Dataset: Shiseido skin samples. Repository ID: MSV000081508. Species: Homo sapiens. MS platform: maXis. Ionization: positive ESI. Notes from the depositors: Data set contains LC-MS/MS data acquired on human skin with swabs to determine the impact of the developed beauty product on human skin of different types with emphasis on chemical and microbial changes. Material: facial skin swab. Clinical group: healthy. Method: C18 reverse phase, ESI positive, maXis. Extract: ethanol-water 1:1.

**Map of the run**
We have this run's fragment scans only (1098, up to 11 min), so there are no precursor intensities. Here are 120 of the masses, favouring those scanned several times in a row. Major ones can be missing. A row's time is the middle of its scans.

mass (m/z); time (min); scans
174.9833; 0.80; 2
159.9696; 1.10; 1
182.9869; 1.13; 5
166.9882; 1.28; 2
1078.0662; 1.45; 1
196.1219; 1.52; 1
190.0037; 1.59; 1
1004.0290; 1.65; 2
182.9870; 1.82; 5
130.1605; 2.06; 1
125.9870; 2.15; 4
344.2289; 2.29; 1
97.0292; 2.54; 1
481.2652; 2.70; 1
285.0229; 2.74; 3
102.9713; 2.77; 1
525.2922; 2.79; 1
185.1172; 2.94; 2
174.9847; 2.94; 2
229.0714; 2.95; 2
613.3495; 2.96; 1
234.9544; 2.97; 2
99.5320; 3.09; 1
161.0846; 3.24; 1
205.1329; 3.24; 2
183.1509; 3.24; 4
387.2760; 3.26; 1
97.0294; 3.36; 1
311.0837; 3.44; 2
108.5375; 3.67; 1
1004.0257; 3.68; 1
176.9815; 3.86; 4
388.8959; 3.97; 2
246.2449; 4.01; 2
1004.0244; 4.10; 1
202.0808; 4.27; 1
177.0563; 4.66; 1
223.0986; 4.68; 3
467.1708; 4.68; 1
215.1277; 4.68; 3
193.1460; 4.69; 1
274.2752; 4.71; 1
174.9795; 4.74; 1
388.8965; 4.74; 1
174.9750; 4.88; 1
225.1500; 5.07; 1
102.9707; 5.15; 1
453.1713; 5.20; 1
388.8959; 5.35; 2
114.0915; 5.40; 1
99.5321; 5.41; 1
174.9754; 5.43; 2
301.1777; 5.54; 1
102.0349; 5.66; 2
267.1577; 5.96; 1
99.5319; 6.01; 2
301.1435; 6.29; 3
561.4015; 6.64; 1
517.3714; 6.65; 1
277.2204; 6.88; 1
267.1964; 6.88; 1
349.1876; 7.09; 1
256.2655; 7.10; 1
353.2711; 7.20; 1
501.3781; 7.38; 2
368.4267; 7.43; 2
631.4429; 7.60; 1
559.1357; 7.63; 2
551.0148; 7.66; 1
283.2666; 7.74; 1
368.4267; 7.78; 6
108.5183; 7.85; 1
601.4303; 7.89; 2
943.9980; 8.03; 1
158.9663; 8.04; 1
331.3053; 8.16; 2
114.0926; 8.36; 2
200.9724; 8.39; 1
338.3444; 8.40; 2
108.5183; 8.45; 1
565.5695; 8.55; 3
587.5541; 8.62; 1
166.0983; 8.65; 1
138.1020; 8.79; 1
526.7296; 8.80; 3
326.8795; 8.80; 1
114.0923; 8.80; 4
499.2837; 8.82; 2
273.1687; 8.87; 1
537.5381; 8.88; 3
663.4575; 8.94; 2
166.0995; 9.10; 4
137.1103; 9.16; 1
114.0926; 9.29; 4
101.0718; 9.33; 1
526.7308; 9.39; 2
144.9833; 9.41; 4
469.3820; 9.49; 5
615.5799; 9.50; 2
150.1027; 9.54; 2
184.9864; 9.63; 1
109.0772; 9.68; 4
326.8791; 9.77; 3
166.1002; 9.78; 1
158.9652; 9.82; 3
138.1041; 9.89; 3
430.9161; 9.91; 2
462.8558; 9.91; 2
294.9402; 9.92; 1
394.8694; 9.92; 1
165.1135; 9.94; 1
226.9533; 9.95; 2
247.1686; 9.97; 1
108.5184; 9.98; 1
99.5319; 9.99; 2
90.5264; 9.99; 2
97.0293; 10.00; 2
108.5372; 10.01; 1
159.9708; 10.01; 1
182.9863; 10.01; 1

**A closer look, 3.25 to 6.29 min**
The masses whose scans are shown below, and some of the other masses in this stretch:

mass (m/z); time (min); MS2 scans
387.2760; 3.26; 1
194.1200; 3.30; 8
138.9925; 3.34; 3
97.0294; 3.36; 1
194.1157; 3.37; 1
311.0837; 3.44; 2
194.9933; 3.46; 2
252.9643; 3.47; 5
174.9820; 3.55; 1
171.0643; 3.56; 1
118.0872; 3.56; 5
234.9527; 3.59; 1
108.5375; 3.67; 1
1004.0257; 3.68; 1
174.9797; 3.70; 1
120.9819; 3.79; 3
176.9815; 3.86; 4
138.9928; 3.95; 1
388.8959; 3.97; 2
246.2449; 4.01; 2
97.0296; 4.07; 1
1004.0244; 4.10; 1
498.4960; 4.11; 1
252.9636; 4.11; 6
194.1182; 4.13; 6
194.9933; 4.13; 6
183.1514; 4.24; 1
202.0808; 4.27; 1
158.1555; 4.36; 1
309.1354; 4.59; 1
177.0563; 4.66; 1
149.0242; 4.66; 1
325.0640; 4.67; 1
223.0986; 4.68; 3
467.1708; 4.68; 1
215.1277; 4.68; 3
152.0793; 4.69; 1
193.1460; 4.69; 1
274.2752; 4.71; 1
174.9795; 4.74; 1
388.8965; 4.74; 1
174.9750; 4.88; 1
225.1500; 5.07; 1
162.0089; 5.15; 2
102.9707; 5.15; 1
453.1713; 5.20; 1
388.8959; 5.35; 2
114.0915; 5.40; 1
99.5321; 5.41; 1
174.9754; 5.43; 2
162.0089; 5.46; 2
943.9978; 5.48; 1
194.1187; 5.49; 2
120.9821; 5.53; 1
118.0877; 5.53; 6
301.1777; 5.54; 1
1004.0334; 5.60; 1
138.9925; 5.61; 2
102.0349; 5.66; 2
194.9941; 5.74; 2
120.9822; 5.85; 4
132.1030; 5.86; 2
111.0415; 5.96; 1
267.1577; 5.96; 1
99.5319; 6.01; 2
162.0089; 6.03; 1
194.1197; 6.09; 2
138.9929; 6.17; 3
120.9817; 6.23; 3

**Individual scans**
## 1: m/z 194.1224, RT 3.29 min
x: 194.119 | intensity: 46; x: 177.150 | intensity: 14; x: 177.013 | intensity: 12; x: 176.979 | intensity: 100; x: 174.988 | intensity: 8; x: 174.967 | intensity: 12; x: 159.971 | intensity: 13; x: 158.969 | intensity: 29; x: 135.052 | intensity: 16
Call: Likely inorganic or metal-containing ion.

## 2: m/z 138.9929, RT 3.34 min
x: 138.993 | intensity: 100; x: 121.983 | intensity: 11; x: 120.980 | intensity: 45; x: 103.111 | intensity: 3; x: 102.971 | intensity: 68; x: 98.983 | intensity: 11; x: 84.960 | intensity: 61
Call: Likely calcium adduct ion: CaCH7O5+.

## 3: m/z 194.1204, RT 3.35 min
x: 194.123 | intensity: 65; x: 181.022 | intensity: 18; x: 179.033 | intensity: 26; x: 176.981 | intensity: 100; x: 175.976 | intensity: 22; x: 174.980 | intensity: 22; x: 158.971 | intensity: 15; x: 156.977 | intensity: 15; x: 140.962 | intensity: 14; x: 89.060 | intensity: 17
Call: Likely inorganic or metal-containing ion. A better scan would help confirm this.

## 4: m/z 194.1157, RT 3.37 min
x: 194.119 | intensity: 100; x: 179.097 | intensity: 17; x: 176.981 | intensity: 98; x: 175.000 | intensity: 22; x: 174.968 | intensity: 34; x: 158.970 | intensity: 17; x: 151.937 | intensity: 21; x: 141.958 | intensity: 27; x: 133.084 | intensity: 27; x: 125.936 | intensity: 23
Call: Likely inorganic or metal-containing ion. A better scan would help confirm this.

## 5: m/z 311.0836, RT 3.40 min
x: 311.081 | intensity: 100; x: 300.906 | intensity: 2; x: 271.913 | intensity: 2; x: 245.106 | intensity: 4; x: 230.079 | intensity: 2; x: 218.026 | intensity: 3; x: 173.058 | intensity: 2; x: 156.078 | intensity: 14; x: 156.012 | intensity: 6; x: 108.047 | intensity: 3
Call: [M+H]+ of C12H14N4O4S; best candidate, uncertain: Sulfadimethoxine, COc1cc(NS(=O)(=O)c2ccc(N)cc2)nc(OC)n1. Class: Benzene and substituted derivatives.
Assigned peaks: 311.081 precursor; 245.106 C12H13N4O2+ (H2O2S lost); 218.026 C11H8NO2S+ (CH7N3O2 lost); 156.078 C6H10N3O2+ (C6H5NO2S lost); 156.012 C6H6NO2S+ (C6H9N3O2 lost); 108.047 C3H10NOS+
Structure candidates for C12H14N4O4S [M+H]+, most likely first: Sulfadimethoxine, COc1cc(NS(=O)(=O)c2ccc(N)cc2)nc(OC)n1, p=0.60; sulphamoprine, COc1cc(OC)nc(NS(=O)(=O)c2ccc(N)cc2)n1, p=0.13; Sulfadoxine, COc1ncnc(NS(=O)(=O)c2ccc(N)cc2)c1OC, p=0.12; none of these, p=0.15

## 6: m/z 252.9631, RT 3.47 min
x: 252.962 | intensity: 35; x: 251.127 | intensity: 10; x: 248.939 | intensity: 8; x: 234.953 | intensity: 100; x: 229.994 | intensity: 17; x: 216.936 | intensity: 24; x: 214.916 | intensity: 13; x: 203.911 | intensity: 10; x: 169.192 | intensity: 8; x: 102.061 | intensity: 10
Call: Likely inorganic or metal-containing ion.

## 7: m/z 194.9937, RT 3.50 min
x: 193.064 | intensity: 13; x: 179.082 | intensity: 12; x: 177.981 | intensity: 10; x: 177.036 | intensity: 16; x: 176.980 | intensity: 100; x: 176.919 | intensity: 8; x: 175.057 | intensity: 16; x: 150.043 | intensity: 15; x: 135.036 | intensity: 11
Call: Likely inorganic or metal-containing ion. A better scan would help confirm this.

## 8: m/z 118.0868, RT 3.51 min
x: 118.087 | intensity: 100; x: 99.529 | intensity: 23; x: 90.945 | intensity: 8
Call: Ion formula probably C5H12NO2+. A better scan would help confirm this.

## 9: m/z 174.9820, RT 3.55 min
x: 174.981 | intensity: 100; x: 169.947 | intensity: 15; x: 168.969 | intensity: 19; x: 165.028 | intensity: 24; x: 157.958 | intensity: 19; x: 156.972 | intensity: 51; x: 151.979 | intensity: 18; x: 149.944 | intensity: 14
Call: Likely inorganic or metal-containing ion. A better scan would help confirm this.

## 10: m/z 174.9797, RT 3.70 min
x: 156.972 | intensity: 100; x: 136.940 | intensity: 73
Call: Likely inorganic or metal-containing ion. A better scan would help confirm this.

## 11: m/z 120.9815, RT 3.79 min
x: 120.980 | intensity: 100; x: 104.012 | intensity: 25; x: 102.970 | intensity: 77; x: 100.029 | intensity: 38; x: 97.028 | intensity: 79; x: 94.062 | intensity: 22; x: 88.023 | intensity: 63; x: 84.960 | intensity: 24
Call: Likely inorganic or metal-containing ion. A better scan would help confirm this.

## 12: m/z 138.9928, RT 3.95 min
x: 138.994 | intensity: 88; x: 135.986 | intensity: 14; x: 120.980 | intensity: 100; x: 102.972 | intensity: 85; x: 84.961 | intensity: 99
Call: Likely calcium adduct ion: CaCH7O5+.

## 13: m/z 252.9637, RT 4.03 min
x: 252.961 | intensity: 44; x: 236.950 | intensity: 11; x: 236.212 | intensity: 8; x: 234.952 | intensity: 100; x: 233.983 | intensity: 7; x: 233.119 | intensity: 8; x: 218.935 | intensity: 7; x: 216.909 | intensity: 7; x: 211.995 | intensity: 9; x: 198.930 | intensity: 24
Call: Likely inorganic or metal-containing ion. A better scan would help confirm this.

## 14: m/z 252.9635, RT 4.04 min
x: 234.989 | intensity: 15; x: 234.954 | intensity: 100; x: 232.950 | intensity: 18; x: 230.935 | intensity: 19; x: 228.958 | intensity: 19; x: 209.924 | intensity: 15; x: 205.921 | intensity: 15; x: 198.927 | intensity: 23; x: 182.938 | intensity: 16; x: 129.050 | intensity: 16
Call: Likely inorganic or metal-containing ion. A better scan would help confirm this.

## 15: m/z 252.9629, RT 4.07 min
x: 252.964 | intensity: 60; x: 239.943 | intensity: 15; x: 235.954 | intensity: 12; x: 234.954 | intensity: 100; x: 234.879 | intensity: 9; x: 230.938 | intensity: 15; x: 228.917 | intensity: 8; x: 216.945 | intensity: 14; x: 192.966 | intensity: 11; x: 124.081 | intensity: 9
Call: Likely inorganic or metal-containing ion.

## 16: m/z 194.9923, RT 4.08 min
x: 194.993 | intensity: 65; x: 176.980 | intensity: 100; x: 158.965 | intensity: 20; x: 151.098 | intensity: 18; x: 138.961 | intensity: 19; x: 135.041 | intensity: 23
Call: Likely inorganic or metal-containing ion.

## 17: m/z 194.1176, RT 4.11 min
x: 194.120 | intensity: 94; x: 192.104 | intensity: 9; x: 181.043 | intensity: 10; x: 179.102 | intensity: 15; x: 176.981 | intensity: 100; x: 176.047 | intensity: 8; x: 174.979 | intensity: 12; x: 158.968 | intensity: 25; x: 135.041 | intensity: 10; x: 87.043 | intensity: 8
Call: Ion formula probably C11H16NO2+. Much of the strong signal is not assigned to this ion.

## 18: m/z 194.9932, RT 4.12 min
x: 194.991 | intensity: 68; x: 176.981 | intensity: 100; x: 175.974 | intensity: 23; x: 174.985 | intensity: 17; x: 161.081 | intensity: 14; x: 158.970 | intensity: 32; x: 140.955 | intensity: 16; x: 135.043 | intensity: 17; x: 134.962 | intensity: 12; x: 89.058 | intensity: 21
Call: Likely inorganic or metal-containing ion.

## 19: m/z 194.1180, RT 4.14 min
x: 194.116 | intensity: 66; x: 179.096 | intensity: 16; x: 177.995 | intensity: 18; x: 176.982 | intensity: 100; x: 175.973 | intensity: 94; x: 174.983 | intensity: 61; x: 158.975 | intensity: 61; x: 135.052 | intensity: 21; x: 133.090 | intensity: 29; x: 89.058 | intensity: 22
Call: Ion formula probably C11H16NO2+. A better scan would help confirm this. Much of the strong signal is not assigned to this ion.

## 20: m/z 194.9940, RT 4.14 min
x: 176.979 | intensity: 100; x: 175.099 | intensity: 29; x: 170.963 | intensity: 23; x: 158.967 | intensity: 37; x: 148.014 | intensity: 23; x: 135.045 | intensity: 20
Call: Likely inorganic or metal-containing ion. A better scan would help confirm this.

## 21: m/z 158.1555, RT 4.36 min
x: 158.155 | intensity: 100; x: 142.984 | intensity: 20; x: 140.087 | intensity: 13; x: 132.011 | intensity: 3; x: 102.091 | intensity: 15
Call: Ion formula probably C9H20NO+. A better scan would help confirm this.

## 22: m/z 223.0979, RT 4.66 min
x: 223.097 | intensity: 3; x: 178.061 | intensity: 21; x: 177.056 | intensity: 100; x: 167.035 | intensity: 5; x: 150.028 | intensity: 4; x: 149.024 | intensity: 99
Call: Likely Diethyl phthalate, CCOC(=O)c1ccccc1C(=O)OCC (C12H14O4, [M+H]+). A better scan would help confirm this.
Assigned peaks: 223.097 precursor; 177.056 C10H9O3+ (C2H6O lost); 167.035 C8H7O4+ (C4H8 lost); 149.024 C8H5O3+ (C4H10O lost)
Structure candidates for C12H14O4 [M+H]+, most likely first: Diethyl phthalate, CCOC(=O)c1ccccc1C(=O)OCC, p=0.83; none of these, p=0.17

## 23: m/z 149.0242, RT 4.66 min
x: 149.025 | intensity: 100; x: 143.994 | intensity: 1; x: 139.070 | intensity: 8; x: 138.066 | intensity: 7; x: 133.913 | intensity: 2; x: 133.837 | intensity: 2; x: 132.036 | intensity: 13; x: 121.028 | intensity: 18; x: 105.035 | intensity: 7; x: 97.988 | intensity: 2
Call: Ion formula probably C8H5O3+.

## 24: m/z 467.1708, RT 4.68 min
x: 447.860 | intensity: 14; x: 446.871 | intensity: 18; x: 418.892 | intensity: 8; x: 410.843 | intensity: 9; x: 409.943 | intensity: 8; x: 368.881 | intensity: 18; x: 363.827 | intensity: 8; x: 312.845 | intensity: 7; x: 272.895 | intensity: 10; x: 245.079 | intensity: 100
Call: Elutes with scan 22, and the two masses fit one molecule, C12H14O4, as [M+H]+ there and [2M+Na]+ here. So this ion is probably C24H28NaO8+.

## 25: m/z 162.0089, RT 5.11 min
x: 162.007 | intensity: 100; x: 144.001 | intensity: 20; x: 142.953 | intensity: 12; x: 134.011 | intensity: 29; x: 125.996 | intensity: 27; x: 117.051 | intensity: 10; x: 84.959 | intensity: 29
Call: Likely inorganic or metal-containing ion. A better scan would help confirm this.

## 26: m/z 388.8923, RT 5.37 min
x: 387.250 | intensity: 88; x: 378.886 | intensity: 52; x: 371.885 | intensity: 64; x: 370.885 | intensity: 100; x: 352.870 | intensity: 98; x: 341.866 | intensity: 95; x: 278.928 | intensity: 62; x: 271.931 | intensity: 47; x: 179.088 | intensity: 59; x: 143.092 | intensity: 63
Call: Mass differences fit 2 H2O to 352.870. No formula scored well. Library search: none.

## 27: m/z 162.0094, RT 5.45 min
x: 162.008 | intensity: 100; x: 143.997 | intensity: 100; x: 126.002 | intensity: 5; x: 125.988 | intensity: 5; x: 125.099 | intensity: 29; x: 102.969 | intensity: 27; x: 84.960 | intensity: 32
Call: Likely inorganic or metal-containing ion.

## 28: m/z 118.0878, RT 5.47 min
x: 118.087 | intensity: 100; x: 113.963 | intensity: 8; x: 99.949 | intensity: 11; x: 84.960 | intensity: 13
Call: Ion formula probably C5H12NO2+. A better scan would help confirm this.

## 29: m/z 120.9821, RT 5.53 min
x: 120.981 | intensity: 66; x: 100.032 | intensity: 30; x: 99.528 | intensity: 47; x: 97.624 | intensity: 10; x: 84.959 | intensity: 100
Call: Likely inorganic or metal-containing ion. A better scan would help confirm this.

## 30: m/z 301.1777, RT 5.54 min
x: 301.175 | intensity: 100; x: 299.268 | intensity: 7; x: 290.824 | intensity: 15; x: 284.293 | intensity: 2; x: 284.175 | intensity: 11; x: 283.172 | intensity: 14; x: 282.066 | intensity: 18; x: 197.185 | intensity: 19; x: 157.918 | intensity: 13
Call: Ion formula probably C17H26NaO3+. Another ion of the same compound would help confirm this.

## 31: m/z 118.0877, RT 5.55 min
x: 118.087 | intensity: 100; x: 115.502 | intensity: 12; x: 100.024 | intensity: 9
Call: Ion formula probably C5H12NO2+. A better scan would help confirm this.

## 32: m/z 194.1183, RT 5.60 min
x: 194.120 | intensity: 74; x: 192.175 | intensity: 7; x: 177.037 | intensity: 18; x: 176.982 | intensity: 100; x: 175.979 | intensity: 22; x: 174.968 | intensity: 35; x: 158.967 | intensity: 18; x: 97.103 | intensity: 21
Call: Likely inorganic or metal-containing ion. A better scan would help confirm this.

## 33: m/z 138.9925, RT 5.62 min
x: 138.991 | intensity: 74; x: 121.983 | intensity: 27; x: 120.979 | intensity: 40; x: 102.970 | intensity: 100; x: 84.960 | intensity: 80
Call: Likely calcium adduct ion: CaCH7O5+.

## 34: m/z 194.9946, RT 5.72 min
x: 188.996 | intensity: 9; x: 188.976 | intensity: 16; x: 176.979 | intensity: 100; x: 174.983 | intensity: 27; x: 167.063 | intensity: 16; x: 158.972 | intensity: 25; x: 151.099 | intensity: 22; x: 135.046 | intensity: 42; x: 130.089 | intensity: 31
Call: Likely inorganic or metal-containing ion. A better scan would help confirm this.

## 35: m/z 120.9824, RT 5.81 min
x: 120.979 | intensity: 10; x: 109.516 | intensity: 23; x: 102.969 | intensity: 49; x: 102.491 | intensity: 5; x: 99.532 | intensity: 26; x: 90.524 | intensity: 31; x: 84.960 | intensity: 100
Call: Likely inorganic or metal-containing ion. A better scan would help confirm this.

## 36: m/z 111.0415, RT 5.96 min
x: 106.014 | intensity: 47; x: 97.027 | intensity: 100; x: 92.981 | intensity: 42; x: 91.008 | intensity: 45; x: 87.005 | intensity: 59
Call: Ion formula probably C4H8NaO2+. Much of the strong signal is not assigned to this ion.

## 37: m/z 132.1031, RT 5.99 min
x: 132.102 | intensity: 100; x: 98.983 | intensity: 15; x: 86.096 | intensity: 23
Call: Likely formula C6H13NO2 ([M+H]+, ion C6H14NO2+). A better scan would help confirm this.
Assigned peaks: 132.102 precursor; 86.096 C5H12N+ (CH2O2 lost)
Structure candidates for C6H13NO2 [M+H]+, most likely first: Isoleucine, CCC(C)C(N)C(=O)O, p=0.22; Leucine, CC(C)CC(N)C(=O)O, p=0.04; none of these, p=0.74

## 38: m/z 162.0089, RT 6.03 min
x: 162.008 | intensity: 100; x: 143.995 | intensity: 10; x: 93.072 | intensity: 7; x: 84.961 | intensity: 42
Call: Likely inorganic or metal-containing ion. A better scan would help confirm this.

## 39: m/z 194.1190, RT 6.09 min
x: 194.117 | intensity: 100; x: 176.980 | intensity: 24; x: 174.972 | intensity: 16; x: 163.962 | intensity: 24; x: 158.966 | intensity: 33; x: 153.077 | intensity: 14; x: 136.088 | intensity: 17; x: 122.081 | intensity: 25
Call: Ion formula probably C11H16NO2+. A better scan would help confirm this.

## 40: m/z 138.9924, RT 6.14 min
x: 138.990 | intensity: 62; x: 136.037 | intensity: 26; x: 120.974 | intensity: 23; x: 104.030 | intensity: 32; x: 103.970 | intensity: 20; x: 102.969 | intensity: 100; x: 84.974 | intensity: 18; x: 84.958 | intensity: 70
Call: Likely calcium adduct ion: CaCH7O5+. A better scan would help confirm this.

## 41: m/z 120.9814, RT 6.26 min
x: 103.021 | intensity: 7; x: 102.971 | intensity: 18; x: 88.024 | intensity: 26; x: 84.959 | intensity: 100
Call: Likely inorganic or metal-containing ion. A better scan would help confirm this.

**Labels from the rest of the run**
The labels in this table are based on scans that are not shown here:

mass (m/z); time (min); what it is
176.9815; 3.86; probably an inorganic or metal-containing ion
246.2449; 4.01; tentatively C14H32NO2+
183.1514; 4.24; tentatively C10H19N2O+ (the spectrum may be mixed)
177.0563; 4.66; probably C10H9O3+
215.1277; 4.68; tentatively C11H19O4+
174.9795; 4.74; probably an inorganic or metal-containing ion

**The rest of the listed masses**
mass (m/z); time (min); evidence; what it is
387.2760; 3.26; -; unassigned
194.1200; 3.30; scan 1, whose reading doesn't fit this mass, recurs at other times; unassigned (perhaps background, or a peak's tail)
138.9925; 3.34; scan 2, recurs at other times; probably a calcium adduct ion (perhaps background, or a peak's tail)
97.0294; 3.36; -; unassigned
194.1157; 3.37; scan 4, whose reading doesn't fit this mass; unassigned
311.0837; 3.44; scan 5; tentatively Sulfadimethoxine, C12H14N4O4S [M+H]+, often an added standard
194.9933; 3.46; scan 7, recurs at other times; probably an inorganic or metal-containing ion (perhaps background, or a peak's tail)
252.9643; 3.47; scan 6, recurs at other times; probably an inorganic or metal-containing ion (perhaps background, or a peak's tail)
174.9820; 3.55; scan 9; probably an inorganic or metal-containing ion
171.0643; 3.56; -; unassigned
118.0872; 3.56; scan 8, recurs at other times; tentatively C5H12NO2+ (perhaps background, or a peak's tail)
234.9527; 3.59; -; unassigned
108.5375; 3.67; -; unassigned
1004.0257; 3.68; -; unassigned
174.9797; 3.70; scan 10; probably an inorganic or metal-containing ion
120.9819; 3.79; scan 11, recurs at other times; probably an inorganic or metal-containing ion (perhaps background, or a peak's tail)
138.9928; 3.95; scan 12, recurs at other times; probably a calcium adduct ion (perhaps background, or a peak's tail)
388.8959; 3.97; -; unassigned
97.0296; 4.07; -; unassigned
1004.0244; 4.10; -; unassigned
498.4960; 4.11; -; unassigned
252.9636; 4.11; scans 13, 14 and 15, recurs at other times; probably an inorganic or metal-containing ion (perhaps background, or a peak's tail)
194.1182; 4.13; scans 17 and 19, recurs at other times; tentatively C11H16NO2+ (the spectrum may be mixed) (perhaps background, or a peak's tail)
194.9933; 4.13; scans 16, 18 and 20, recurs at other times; probably an inorganic or metal-containing ion (perhaps background, or a peak's tail)
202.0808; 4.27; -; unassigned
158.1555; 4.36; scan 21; tentatively C9H20NO+
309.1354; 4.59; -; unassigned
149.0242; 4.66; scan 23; tentatively C8H5O3+
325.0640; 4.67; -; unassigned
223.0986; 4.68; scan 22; likely Diethyl phthalate, C12H14O4 [M+H]+, usually a lab contaminant
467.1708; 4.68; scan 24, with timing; probably [2M+Na]+ of the molecule that gives 223.0986 (likely Diethyl phthalate), usually a lab contaminant
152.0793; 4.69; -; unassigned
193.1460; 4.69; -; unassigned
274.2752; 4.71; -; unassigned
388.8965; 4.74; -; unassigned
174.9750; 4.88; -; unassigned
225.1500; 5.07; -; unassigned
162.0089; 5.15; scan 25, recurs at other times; probably an inorganic or metal-containing ion (perhaps background, or a peak's tail)
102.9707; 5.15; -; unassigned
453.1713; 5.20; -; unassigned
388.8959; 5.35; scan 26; unassigned
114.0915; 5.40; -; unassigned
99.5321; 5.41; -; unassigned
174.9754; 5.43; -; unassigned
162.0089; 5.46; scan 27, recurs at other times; probably an inorganic or metal-containing ion (perhaps background, or a peak's tail)
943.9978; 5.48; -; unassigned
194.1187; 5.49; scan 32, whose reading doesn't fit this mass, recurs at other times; unassigned (perhaps background, or a peak's tail)
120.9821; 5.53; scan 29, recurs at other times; probably an inorganic or metal-containing ion (perhaps background, or a peak's tail)
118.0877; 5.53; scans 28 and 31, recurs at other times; tentatively C5H12NO2+ (perhaps background, or a peak's tail)
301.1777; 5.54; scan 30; tentatively C17H26NaO3+
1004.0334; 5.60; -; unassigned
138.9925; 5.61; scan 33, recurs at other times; probably a calcium adduct ion (perhaps background, or a peak's tail)
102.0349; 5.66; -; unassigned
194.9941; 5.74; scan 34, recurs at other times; probably an inorganic or metal-containing ion (perhaps background, or a peak's tail)
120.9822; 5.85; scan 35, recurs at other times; probably an inorganic or metal-containing ion (perhaps background, or a peak's tail)
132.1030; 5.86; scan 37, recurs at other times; probably C6H13NO2 [M+H]+ (perhaps background, or a peak's tail)
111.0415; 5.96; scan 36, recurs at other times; tentatively C4H8NaO2+ (the spectrum may be mixed) (perhaps background, or a peak's tail)
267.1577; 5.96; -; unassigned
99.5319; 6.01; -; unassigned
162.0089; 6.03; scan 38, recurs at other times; probably an inorganic or metal-containing ion (perhaps background, or a peak's tail)
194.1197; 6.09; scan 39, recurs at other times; tentatively C11H16NO2+ (perhaps background, or a peak's tail)
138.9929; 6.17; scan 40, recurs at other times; probably a calcium adduct ion (perhaps background, or a peak's tail)
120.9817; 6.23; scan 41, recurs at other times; probably an inorganic or metal-containing ion (perhaps background, or a peak's tail)

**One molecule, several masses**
- At 4.68 min, 2 masses probably come from one molecule, likely Diethyl phthalate (C12H14O4), usually a lab contaminant: 223.0986 [M+H]+ and 467.1708 [2M+Na]+.